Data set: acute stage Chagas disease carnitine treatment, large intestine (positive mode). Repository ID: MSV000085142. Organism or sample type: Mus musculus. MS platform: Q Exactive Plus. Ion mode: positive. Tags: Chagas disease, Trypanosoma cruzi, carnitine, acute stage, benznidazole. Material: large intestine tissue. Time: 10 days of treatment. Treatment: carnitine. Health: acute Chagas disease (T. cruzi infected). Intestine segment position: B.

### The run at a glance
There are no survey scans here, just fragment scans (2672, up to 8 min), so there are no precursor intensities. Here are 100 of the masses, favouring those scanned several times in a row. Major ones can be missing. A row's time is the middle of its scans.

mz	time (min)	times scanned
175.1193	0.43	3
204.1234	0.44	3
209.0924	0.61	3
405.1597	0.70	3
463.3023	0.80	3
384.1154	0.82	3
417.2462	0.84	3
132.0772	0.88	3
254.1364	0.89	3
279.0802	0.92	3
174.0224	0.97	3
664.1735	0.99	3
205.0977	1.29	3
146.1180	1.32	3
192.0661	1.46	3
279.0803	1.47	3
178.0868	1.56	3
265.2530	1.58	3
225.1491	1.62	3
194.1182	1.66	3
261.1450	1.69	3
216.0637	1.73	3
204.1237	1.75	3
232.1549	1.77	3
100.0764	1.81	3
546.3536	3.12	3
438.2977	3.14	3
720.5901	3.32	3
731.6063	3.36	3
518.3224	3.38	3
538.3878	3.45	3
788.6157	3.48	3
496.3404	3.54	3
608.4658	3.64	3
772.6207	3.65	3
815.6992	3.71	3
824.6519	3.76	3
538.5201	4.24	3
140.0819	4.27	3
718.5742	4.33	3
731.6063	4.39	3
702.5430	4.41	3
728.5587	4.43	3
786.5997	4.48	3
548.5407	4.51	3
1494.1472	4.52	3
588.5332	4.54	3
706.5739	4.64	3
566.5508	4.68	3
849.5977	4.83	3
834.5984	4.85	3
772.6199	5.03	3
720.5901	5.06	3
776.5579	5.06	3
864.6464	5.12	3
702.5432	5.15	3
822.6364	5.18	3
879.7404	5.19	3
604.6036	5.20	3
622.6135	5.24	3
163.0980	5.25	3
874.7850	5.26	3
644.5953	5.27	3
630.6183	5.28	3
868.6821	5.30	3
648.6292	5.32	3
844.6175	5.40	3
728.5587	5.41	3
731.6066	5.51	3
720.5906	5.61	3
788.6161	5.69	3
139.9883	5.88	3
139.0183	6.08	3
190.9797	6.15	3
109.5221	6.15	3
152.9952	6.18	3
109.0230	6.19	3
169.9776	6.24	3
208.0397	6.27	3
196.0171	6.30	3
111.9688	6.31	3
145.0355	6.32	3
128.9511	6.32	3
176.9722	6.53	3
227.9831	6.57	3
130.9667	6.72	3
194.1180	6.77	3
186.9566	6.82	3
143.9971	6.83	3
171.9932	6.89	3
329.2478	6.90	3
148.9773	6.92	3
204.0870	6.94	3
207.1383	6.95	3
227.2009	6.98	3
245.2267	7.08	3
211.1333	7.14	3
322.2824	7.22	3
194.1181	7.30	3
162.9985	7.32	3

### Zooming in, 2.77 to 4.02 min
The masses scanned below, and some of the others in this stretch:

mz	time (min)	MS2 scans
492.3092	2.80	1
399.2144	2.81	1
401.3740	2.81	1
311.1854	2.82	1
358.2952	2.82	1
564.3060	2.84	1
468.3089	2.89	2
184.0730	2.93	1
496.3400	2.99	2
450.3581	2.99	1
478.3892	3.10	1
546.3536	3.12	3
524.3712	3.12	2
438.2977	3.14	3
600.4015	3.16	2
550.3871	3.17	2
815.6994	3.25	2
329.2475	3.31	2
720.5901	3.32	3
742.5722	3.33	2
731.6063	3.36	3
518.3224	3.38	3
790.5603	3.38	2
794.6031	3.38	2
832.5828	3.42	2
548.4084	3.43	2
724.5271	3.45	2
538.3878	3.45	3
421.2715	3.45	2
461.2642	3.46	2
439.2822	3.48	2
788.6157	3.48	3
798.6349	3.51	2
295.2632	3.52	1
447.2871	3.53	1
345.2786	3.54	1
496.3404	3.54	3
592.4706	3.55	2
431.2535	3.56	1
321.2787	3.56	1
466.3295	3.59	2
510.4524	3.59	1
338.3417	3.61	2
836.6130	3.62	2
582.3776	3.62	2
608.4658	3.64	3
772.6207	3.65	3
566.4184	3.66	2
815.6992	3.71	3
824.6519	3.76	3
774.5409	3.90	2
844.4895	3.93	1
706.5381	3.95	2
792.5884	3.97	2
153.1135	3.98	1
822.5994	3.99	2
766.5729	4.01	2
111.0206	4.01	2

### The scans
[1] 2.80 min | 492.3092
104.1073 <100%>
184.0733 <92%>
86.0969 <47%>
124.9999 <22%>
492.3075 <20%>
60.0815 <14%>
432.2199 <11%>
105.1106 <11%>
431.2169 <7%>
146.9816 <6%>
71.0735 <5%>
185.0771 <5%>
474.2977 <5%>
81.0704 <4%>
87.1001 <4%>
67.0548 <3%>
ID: A weak lead: LPC 16:2, C24H46NO7P, [M+H]+.
Peak formulas, by exact mass:
60.0815 = C3H10N+
86.0969 = C5H12N+
104.1073 = C5H14NO+
124.9999 = C2H6O4P+
184.0733 = C5H15NO4P+
474.2977 = C24H45NO6P+ loss of H2O
492.3075 = C24H47NO7P+ (precursor)

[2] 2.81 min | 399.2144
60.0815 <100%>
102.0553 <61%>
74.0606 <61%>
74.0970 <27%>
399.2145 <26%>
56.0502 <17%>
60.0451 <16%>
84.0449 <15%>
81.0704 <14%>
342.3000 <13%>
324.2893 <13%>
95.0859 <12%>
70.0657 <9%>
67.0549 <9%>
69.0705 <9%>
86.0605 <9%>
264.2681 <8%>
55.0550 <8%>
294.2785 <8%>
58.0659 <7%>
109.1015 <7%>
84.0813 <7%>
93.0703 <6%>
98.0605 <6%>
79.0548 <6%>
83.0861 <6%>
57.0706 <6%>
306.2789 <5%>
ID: Best ion formula, uncertain: C22H32NaO5+. This scan alone may not settle the call. Some main peaks are unassigned, so the spectrum may be mixed.

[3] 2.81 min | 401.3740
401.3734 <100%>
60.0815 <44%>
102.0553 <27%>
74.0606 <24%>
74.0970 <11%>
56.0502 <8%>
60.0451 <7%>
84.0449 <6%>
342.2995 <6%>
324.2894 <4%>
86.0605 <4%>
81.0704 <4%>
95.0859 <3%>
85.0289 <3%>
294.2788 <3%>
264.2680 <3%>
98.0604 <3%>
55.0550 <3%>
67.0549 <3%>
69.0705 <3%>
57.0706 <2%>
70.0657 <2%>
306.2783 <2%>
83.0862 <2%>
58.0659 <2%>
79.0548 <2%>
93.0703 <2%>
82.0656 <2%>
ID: Candidate ion formulas, none certain: C23H49N2O3+, score 0.65. If right, neutral C23H48N2O3, [M+H]+. Assuming C23H49N2O3+: assigned product ions: 342.2995 C20H40NO3+, 324.2894 C20H38NO2+, 306.2783 C20H36NO+, 102.0553 C4H8NO2+, 98.0604 C5H8NO+, 95.0859 C7H11+, 93.0703 C7H9+, 86.0605 C4H8NO+, 85.0289 C4H5O2+, 84.0449 C4H6NO+, 83.0862 C6H11+, 82.0656 C5H8N+, 81.0704 C6H9+, 79.0548 C6H7+, 74.0970 C4H12N+, 74.0606 C3H8NO+, 70.0657 C4H8N+, 69.0705 C5H9+, 67.0549 C5H7+, 60.0815 C3H10N+, 60.0451 C2H6NO+, 58.0659 C3H8N+, 57.0706 C4H9+, 56.0502 C3H6N+, 55.0550 C4H7+. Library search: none.

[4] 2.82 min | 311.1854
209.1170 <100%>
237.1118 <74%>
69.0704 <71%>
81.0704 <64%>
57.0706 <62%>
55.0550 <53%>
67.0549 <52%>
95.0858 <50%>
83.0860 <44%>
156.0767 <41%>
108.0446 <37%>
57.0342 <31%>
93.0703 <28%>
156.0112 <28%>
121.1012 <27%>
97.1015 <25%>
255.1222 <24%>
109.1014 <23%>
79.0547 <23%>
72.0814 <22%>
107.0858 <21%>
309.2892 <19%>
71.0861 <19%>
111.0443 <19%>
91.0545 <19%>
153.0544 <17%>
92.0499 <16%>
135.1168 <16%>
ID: The ion is best explained as C17H27O5+.
Peak formulas, by exact mass:
55.0550 = C4H7+
57.0342 = C3H5O+
57.0706 = C4H9+
67.0549 = C5H7+
69.0704 = C5H9+
71.0861 = C5H11+
79.0547 = C6H7+
81.0704 = C6H9+
83.0860 = C6H11+
91.0545 = C7H7+
93.0703 = C7H9+
95.0858 = C7H11+
97.1015 = C7H13+
107.0858 = C8H11+
109.1014 = C8H13+
111.0443 = C6H7O2+
121.1012 = C9H13+
135.1168 = C10H15+
153.0544 = C8H9O3+
209.1170 = C12H17O3+
237.1118 = C13H17O4+ loss of C4H10O
255.1222 = C13H19O5+ loss of C4H8

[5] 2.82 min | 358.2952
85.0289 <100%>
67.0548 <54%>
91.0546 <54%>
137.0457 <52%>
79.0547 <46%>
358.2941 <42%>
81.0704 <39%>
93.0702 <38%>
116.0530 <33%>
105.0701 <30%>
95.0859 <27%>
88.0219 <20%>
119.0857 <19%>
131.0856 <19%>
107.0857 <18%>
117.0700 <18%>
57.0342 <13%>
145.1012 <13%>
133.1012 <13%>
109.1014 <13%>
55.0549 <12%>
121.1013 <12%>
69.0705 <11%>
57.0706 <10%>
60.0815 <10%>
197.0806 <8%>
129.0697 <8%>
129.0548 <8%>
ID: Level 3: CAR 13:0 | C20H39NO4 | [M+H]+. The spectrum gives chain length, not branching or attachment site.
Peak formulas, by exact mass:
55.0549 = C4H7+
57.0342 = C3H5O+
57.0706 = C4H9+
60.0815 = C3H10N+
67.0548 = C5H7+
69.0705 = C5H9+
79.0547 = C6H7+
81.0704 = C6H9+
85.0289 = C4H5O2+
91.0546 = C7H7+
93.0702 = C7H9+
95.0859 = C7H11+
105.0701 = C8H9+
107.0857 = C8H11+
109.1014 = C8H13+
117.0700 = C9H9+
119.0857 = C9H11+
121.1013 = C9H13+
129.0548 = C6H9O3+
129.0697 = C10H9+
131.0856 = C10H11+
133.1012 = C10H13+
145.1012 = C11H13+
358.2941 = C20H40NO4+ (precursor)

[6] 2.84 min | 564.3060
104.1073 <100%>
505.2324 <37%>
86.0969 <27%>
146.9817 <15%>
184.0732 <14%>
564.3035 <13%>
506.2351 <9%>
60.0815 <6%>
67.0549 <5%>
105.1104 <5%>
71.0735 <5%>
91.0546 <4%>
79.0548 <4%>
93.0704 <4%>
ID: A weak lead: LPC 20:5, C28H48NO7P, [M+Na]+.
Peak formulas, by exact mass:
60.0815 = C3H10N+
67.0549 = C5H7+
86.0969 = C5H12N+
91.0546 = C7H7+
104.1073 = C5H14NO+
146.9817 = C2H5NaO4P+
505.2324 = C25H39NaO7P+ loss of C3H9N
564.3035 = C28H48NNaO7P+ (precursor)

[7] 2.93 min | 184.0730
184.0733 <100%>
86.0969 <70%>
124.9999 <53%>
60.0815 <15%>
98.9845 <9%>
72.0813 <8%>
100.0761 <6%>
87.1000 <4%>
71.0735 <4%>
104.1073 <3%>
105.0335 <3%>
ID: Phosphocholine, C5H14NO4P, [M+H]+, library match (level 2). SMILES P(=O)([O-])(O)OCC[N+](C)(C)C. (Organic nitrogen compounds / Organonitrogen compounds).
Peak formulas, by exact mass:
60.0815 = C3H10N+ protonated trimethylamine
72.0813 = C4H10N+
86.0969 = C5H12N+ loss of H3PO4
98.9845 = H4O4P+ loss of C5H11N
104.1073 = C5H14NO+ choline
124.9999 = C2H6O4P+ loss of C3H9N
184.0733 = C5H15NO4P+ (precursor)

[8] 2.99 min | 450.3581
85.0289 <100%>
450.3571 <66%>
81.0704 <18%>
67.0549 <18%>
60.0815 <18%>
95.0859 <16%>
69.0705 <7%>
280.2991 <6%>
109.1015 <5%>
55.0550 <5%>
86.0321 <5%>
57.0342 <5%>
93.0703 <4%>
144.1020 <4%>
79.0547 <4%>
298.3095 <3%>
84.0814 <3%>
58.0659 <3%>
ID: Fragments are those of a acylcarnitine. Mass fits CAR 20:3, C27H47NO4, as [M+H]+.
Peak formulas, by exact mass:
55.0550 = C4H7+
57.0342 = C3H5O+
60.0815 = C3H10N+
67.0549 = C5H7+
69.0705 = C5H9+
81.0704 = C6H9+
85.0289 = C4H5O2+
93.0703 = C7H9+
95.0859 = C7H11+
109.1015 = C8H13+
280.2991 = C19H38N+
450.3571 = C27H48NO4+ (precursor)

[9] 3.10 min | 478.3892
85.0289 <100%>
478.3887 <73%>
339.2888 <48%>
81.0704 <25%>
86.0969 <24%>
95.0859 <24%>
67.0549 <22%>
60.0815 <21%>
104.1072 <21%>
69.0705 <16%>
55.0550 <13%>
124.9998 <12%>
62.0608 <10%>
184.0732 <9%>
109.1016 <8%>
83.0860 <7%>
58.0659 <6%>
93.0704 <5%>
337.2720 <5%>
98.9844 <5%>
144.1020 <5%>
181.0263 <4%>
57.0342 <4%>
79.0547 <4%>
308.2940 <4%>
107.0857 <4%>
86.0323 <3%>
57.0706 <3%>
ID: The ion is C29H52NO4+. Likely class: Fatty Acyls.
Peak formulas, by exact mass:
55.0550 = C4H7+
58.0659 = C3H8N+
60.0815 = C3H10N+
62.0608 = C2H8NO+
67.0549 = C5H7+
69.0705 = C5H9+
81.0704 = C6H9+
83.0860 = C6H11+
85.0289 = C4H5O2+
86.0969 = C5H12N+
93.0704 = C7H9+
95.0859 = C7H11+
104.1072 = C5H14NO+
109.1016 = C8H13+
144.1020 = C7H14NO2+
339.2888 = C21H39O3+
478.3887 = C29H52NO4+ (precursor)

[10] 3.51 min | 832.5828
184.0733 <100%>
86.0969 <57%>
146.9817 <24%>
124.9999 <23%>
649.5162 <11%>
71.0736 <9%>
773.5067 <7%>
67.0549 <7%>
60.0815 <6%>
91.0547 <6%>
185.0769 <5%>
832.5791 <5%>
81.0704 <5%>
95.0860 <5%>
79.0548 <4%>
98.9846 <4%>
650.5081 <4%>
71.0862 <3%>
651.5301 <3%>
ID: Best ion formula, uncertain: C46H84NNaO8P+. Likely class: Glycerophospholipids.
Peak formulas, by exact mass:
60.0815 = C3H10N+
67.0549 = C5H7+
79.0548 = C6H7+
81.0704 = C6H9+
86.0969 = C5H12N+
91.0547 = C7H7+
95.0860 = C7H11+
146.9817 = C2H5NaO4P+
832.5791 = C46H84NNaO8P+ (precursor)

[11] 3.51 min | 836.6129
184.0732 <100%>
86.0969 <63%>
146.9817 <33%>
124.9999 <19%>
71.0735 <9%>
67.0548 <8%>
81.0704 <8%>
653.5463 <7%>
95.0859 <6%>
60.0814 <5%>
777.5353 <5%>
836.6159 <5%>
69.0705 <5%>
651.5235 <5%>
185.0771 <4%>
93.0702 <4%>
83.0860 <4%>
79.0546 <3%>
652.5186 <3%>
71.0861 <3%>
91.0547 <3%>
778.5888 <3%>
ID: A weak lead: PC 40:6, C48H84NO8P, [M+H]+. The selected precursor is its M+2 isotope peak.

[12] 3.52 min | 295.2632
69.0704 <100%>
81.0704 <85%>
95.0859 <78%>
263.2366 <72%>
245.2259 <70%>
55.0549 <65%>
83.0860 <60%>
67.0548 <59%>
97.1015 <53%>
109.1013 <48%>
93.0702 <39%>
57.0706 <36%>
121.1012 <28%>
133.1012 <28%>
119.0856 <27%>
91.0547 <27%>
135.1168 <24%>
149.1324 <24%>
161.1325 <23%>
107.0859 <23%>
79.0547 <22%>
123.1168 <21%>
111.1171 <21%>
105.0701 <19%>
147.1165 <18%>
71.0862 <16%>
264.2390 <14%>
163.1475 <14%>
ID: A weak lead: FA 18:1;O methyl ester, C19H36O3, [M+H-H2O]+.
Peak formulas, by exact mass:
55.0549 = C4H7+
57.0706 = C4H9+
67.0548 = C5H7+
69.0704 = C5H9+
71.0862 = C5H11+
79.0547 = C6H7+
81.0704 = C6H9+
83.0860 = C6H11+
91.0547 = C7H7+
93.0702 = C7H9+
95.0859 = C7H11+
97.1015 = C7H13+
105.0701 = C8H9+
107.0859 = C8H11+
109.1013 = C8H13+
111.1171 = C8H15+
119.0856 = C9H11+
121.1012 = C9H13+
123.1168 = C9H15+
133.1012 = C10H13+
135.1168 = C10H15+
147.1165 = C11H15+
149.1324 = C11H17+
161.1325 = C12H17+
245.2259 = C18H29+
263.2366 = C18H31O+ loss of CH4O

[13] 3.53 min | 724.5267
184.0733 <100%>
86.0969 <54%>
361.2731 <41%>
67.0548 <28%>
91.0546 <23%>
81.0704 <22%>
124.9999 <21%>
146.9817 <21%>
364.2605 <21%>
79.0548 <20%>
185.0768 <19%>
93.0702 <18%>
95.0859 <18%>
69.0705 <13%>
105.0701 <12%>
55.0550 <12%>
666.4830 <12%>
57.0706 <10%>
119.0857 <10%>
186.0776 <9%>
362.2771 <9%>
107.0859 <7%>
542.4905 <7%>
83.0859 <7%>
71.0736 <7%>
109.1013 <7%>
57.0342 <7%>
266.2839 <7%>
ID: Best ion formula, uncertain: C41H75NO7P+.
Peak formulas, by exact mass:
55.0550 = C4H7+
57.0342 = C3H5O+
57.0706 = C4H9+
67.0548 = C5H7+
69.0705 = C5H9+
79.0548 = C6H7+
81.0704 = C6H9+
83.0859 = C6H11+
86.0969 = C5H12N+
91.0546 = C7H7+
93.0702 = C7H9+
95.0859 = C7H11+
105.0701 = C8H9+
107.0859 = C8H11+
109.1013 = C8H13+
119.0857 = C9H11+
124.9999 = C2H6O4P+
184.0733 = C5H15NO4P+
266.2839 = C18H36N+
361.2731 = C23H37O3+
364.2605 = C18H39NO4P+

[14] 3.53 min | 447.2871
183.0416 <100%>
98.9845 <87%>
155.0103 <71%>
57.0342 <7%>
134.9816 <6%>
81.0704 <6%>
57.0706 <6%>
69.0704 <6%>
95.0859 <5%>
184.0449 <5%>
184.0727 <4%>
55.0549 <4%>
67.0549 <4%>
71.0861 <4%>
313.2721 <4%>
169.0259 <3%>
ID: Best ion formula, uncertain: C23H44O6P+. This ion alone may not settle the call.
Peak formulas, by exact mass:
55.0549 = C4H7+
57.0342 = C3H5O+
57.0706 = C4H9+
67.0549 = C5H7+
69.0704 = C5H9+
81.0704 = C6H9+
95.0859 = C7H11+
98.9845 = H4O4P+
155.0103 = C3H8O5P+
183.0416 = C5H12O5P+

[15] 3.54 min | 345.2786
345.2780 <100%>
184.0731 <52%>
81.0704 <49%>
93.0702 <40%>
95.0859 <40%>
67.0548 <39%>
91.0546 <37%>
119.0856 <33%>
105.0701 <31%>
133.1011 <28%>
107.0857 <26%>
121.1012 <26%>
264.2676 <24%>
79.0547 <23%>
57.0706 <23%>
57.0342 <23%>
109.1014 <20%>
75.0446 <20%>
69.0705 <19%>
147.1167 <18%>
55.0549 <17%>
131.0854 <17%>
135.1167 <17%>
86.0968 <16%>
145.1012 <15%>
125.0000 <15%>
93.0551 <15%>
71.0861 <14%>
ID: Small ions: 147.1167 C11H15+, 145.1012 C11H13+, 135.1167 C10H15+, 133.1011 C10H13+, 131.0854 C10H11+, 121.1012 C9H13+, 119.0856 C9H11+, 109.1014 C8H13+, 107.0857 C8H11+, 105.0701 C8H9+, 95.0859 C7H11+, 93.0702 C7H9+, 93.0551 C3H9O3+, 91.0546 C7H7+, 86.0968 C5H12N+, 81.0704 C6H9+, 79.0547 C6H7+, 75.0446 C3H7O2+, 71.0861 C5H11+, 69.0705 C5H9+, 67.0548 C5H7+, 57.0706 C4H9+, 57.0342 C3H5O+, 55.0549 C4H7+. Commonly read as 91.0546 (benzyl or tropylium), though other structures fit. No formula scored well. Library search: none.

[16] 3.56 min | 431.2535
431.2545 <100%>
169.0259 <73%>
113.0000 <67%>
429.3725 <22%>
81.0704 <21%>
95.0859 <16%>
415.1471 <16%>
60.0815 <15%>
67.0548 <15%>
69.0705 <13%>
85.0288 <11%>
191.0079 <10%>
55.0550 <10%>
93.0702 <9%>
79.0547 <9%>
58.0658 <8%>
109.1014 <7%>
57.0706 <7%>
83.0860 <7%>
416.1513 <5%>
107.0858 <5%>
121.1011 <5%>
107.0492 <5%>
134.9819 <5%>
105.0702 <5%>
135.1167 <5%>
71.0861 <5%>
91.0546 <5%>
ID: Best ion formula, uncertain: C20H41NaO6P+. This scan alone may not settle the call.
Peak formulas, by exact mass:
55.0550 = C4H7+
57.0706 = C4H9+
67.0548 = C5H7+
69.0705 = C5H9+
71.0861 = C5H11+
79.0547 = C6H7+
81.0704 = C6H9+
83.0860 = C6H11+
85.0288 = C4H5O2+
91.0546 = C7H7+
93.0702 = C7H9+
95.0859 = C7H11+
105.0702 = C8H9+
107.0492 = C7H7O+
107.0858 = C8H11+
109.1014 = C8H13+
121.1011 = C9H13+
134.9819 = CH5NaO4P+
135.1167 = C10H15+
191.0079 = C4H9NaO5P+
431.2545 = C20H41NaO6P+ (precursor)
Ranked candidates for C20H41O6P [M+Na]+:
0.12 CCCCCCCCCCCCCCCC1OCC(COP(=O)(O)OC)O1 (in silico)
0.88 not listed

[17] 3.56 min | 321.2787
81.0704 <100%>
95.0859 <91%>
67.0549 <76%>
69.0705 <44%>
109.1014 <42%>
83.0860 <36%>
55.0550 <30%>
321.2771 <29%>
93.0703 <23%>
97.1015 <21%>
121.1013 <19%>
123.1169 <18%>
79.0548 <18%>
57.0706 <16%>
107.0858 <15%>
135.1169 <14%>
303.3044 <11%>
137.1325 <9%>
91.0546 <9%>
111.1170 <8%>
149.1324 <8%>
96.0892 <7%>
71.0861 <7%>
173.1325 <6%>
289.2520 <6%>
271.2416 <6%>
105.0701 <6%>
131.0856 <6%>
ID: A weak lead: FA 20:2;O methyl ester, C21H38O3, [M+H-H2O]+.
Peak formulas, by exact mass:
55.0550 = C4H7+
57.0706 = C4H9+
67.0549 = C5H7+
69.0705 = C5H9+
71.0861 = C5H11+
79.0548 = C6H7+
81.0704 = C6H9+
83.0860 = C6H11+
91.0546 = C7H7+
93.0703 = C7H9+
95.0859 = C7H11+
97.1015 = C7H13+
105.0701 = C8H9+
107.0858 = C8H11+
109.1014 = C8H13+
111.1170 = C8H15+
121.1013 = C9H13+
123.1169 = C9H15+
131.0856 = C10H11+
135.1169 = C10H15+
137.1325 = C10H17+
149.1324 = C11H17+
173.1325 = C13H17+
271.2416 = C20H31+
289.2520 = C20H33O+ loss of CH4O
321.2771 = C21H37O2+ (precursor)

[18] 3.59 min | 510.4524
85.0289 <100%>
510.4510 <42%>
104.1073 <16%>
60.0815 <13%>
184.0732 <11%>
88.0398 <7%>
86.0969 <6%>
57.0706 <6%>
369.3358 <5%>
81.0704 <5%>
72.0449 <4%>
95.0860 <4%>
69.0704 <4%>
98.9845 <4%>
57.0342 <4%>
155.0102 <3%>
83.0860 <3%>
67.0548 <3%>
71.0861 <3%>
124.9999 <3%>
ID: The ion is C31H60NO4+. Likely class: Fatty Acyls.
Peak formulas, by exact mass:
57.0706 = C4H9+
60.0815 = C3H10N+
72.0449 = C3H6NO+
81.0704 = C6H9+
85.0289 = C4H5O2+
86.0969 = C5H12N+
88.0398 = C3H6NO2+
95.0860 = C7H11+
104.1073 = C5H14NO+
369.3358 = C23H45O3+
510.4510 = C31H60NO4+ (precursor)

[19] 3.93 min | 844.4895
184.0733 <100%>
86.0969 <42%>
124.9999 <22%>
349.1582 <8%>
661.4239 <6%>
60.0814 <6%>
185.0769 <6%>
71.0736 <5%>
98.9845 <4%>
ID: Small ions: 86.0969 C5H12N+, 60.0814 C3H10N+. No formula scored well. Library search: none.

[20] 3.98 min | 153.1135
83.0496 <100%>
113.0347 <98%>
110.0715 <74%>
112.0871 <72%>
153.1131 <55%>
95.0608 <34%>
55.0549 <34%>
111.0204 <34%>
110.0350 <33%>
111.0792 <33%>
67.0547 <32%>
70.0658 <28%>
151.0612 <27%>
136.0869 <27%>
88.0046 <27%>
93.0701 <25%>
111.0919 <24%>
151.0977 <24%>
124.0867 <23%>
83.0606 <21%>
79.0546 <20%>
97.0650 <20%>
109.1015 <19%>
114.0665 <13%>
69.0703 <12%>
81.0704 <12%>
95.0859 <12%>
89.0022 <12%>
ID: The ion is C7H13N4+.
Peak formulas, by exact mass:
55.0549 = C4H7+ loss of C3H6N4
67.0547 = C5H7+ loss of C2H6N4
69.0703 = C5H9+ loss of C2H4N4
70.0658 = C4H8N+ loss of C3H5N3
83.0606 = C4H7N2+ loss of C3H6N2
95.0608 = C5H7N2+ loss of C2H6N2
110.0715 = C5H8N3+ loss of C2H5N
111.0919 = C6H11N2+ loss of CH2N2
112.0871 = C5H10N3+ loss of C2H3N
124.0867 = C6H10N3+ loss of CH3N
136.0869 = C7H10N3+ loss of NH3
153.1131 = C7H13N4+ (precursor)

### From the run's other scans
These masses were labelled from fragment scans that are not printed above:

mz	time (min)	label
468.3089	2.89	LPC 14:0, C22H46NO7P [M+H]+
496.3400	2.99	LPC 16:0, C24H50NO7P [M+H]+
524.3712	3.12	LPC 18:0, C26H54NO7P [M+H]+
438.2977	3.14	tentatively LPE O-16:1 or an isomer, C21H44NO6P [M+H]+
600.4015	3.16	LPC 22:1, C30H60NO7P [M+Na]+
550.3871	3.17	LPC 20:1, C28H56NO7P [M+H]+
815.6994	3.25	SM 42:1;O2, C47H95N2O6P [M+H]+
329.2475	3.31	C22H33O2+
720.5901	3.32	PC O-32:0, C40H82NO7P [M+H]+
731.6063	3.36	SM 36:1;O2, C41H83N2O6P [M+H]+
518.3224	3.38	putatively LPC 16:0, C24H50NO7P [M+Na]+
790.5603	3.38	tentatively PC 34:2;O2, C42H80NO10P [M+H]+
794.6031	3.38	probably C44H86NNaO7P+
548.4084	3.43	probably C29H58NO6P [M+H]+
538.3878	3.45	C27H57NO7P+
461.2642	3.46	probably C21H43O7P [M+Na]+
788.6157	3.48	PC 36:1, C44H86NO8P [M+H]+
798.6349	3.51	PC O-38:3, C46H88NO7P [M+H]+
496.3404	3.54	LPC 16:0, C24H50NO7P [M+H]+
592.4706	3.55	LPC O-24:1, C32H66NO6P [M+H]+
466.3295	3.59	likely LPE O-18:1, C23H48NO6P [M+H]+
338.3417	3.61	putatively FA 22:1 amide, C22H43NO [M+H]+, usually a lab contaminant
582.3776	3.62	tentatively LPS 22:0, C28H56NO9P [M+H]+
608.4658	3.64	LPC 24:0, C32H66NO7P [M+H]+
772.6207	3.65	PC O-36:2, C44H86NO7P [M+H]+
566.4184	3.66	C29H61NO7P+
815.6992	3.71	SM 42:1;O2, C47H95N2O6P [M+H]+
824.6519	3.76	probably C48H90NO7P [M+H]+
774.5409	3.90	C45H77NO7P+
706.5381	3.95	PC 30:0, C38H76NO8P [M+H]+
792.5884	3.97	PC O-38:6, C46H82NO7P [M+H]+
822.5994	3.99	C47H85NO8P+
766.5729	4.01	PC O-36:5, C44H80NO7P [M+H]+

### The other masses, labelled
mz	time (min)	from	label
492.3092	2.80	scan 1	tentatively LPC 16:2, C24H46NO7P [M+H]+
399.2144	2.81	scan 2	tentatively C22H32NaO5+ (the spectrum may be mixed)
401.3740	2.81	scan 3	unknown
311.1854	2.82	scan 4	C17H27O5+
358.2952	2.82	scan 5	CAR 13:0, C20H39NO4 [M+H]+
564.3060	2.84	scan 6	tentatively LPC 20:5, C28H48NO7P [M+Na]+
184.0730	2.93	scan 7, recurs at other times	putatively Phosphocholine, C5H14NO4P [M+H]+ (perhaps background, or a peak's tail)
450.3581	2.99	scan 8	CAR 20:3, C27H47NO4 [M+H]+
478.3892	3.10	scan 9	C29H52NO4+
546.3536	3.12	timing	probably [M+Na]+ of the molecule that gives 524.3712 (LPC 18:0)
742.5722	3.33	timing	probably [M+Na]+ of the molecule that gives 720.5901 (PC O-32:0)
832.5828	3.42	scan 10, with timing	tentatively C46H84NNaO8P+, though it may just be [M+2Na-H]+ of the molecule that gives 788.6157 (PC 36:1)
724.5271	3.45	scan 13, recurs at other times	tentatively C41H75NO7P+ (perhaps background, or a peak's tail)
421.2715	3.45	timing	probably [M+H-H2O]+ of the molecule that gives 461.2642 (C21H43O7P)
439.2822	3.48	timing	probably [M+H]+ of the molecule that gives 461.2642 (C21H43O7P)
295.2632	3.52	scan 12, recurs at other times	tentatively FA 18:1;O methyl ester, C19H36O3 [M+H-H2O]+ (perhaps background, or a peak's tail)
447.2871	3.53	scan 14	tentatively C23H44O6P+
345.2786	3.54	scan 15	unknown
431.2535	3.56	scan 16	tentatively C20H41NaO6P+
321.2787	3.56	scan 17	tentatively FA 20:2;O methyl ester, C21H38O3 [M+H-H2O]+
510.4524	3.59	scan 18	C31H60NO4+
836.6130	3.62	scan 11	perhaps an isotope peak of C48H85NO8P+
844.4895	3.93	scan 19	unknown
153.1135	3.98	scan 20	C7H13N4+
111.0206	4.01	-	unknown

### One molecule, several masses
- At 3.12 min, 2 masses probably come from one molecule, LPC 18:0 (C26H54NO7P): 524.3712 [M+H]+ and 546.3536 [M+Na]+.
- At 3.32 min, 2 masses probably come from one molecule, PC O-32:0 (C40H82NO7P): 720.5901 [M+H]+ and 742.5722 [M+Na]+.
- At 3.46 min, 3 masses probably come from one molecule, C21H43O7P: 461.2642 [M+Na]+, 439.2822 [M+H]+ and 421.2715 [M+H-H2O]+.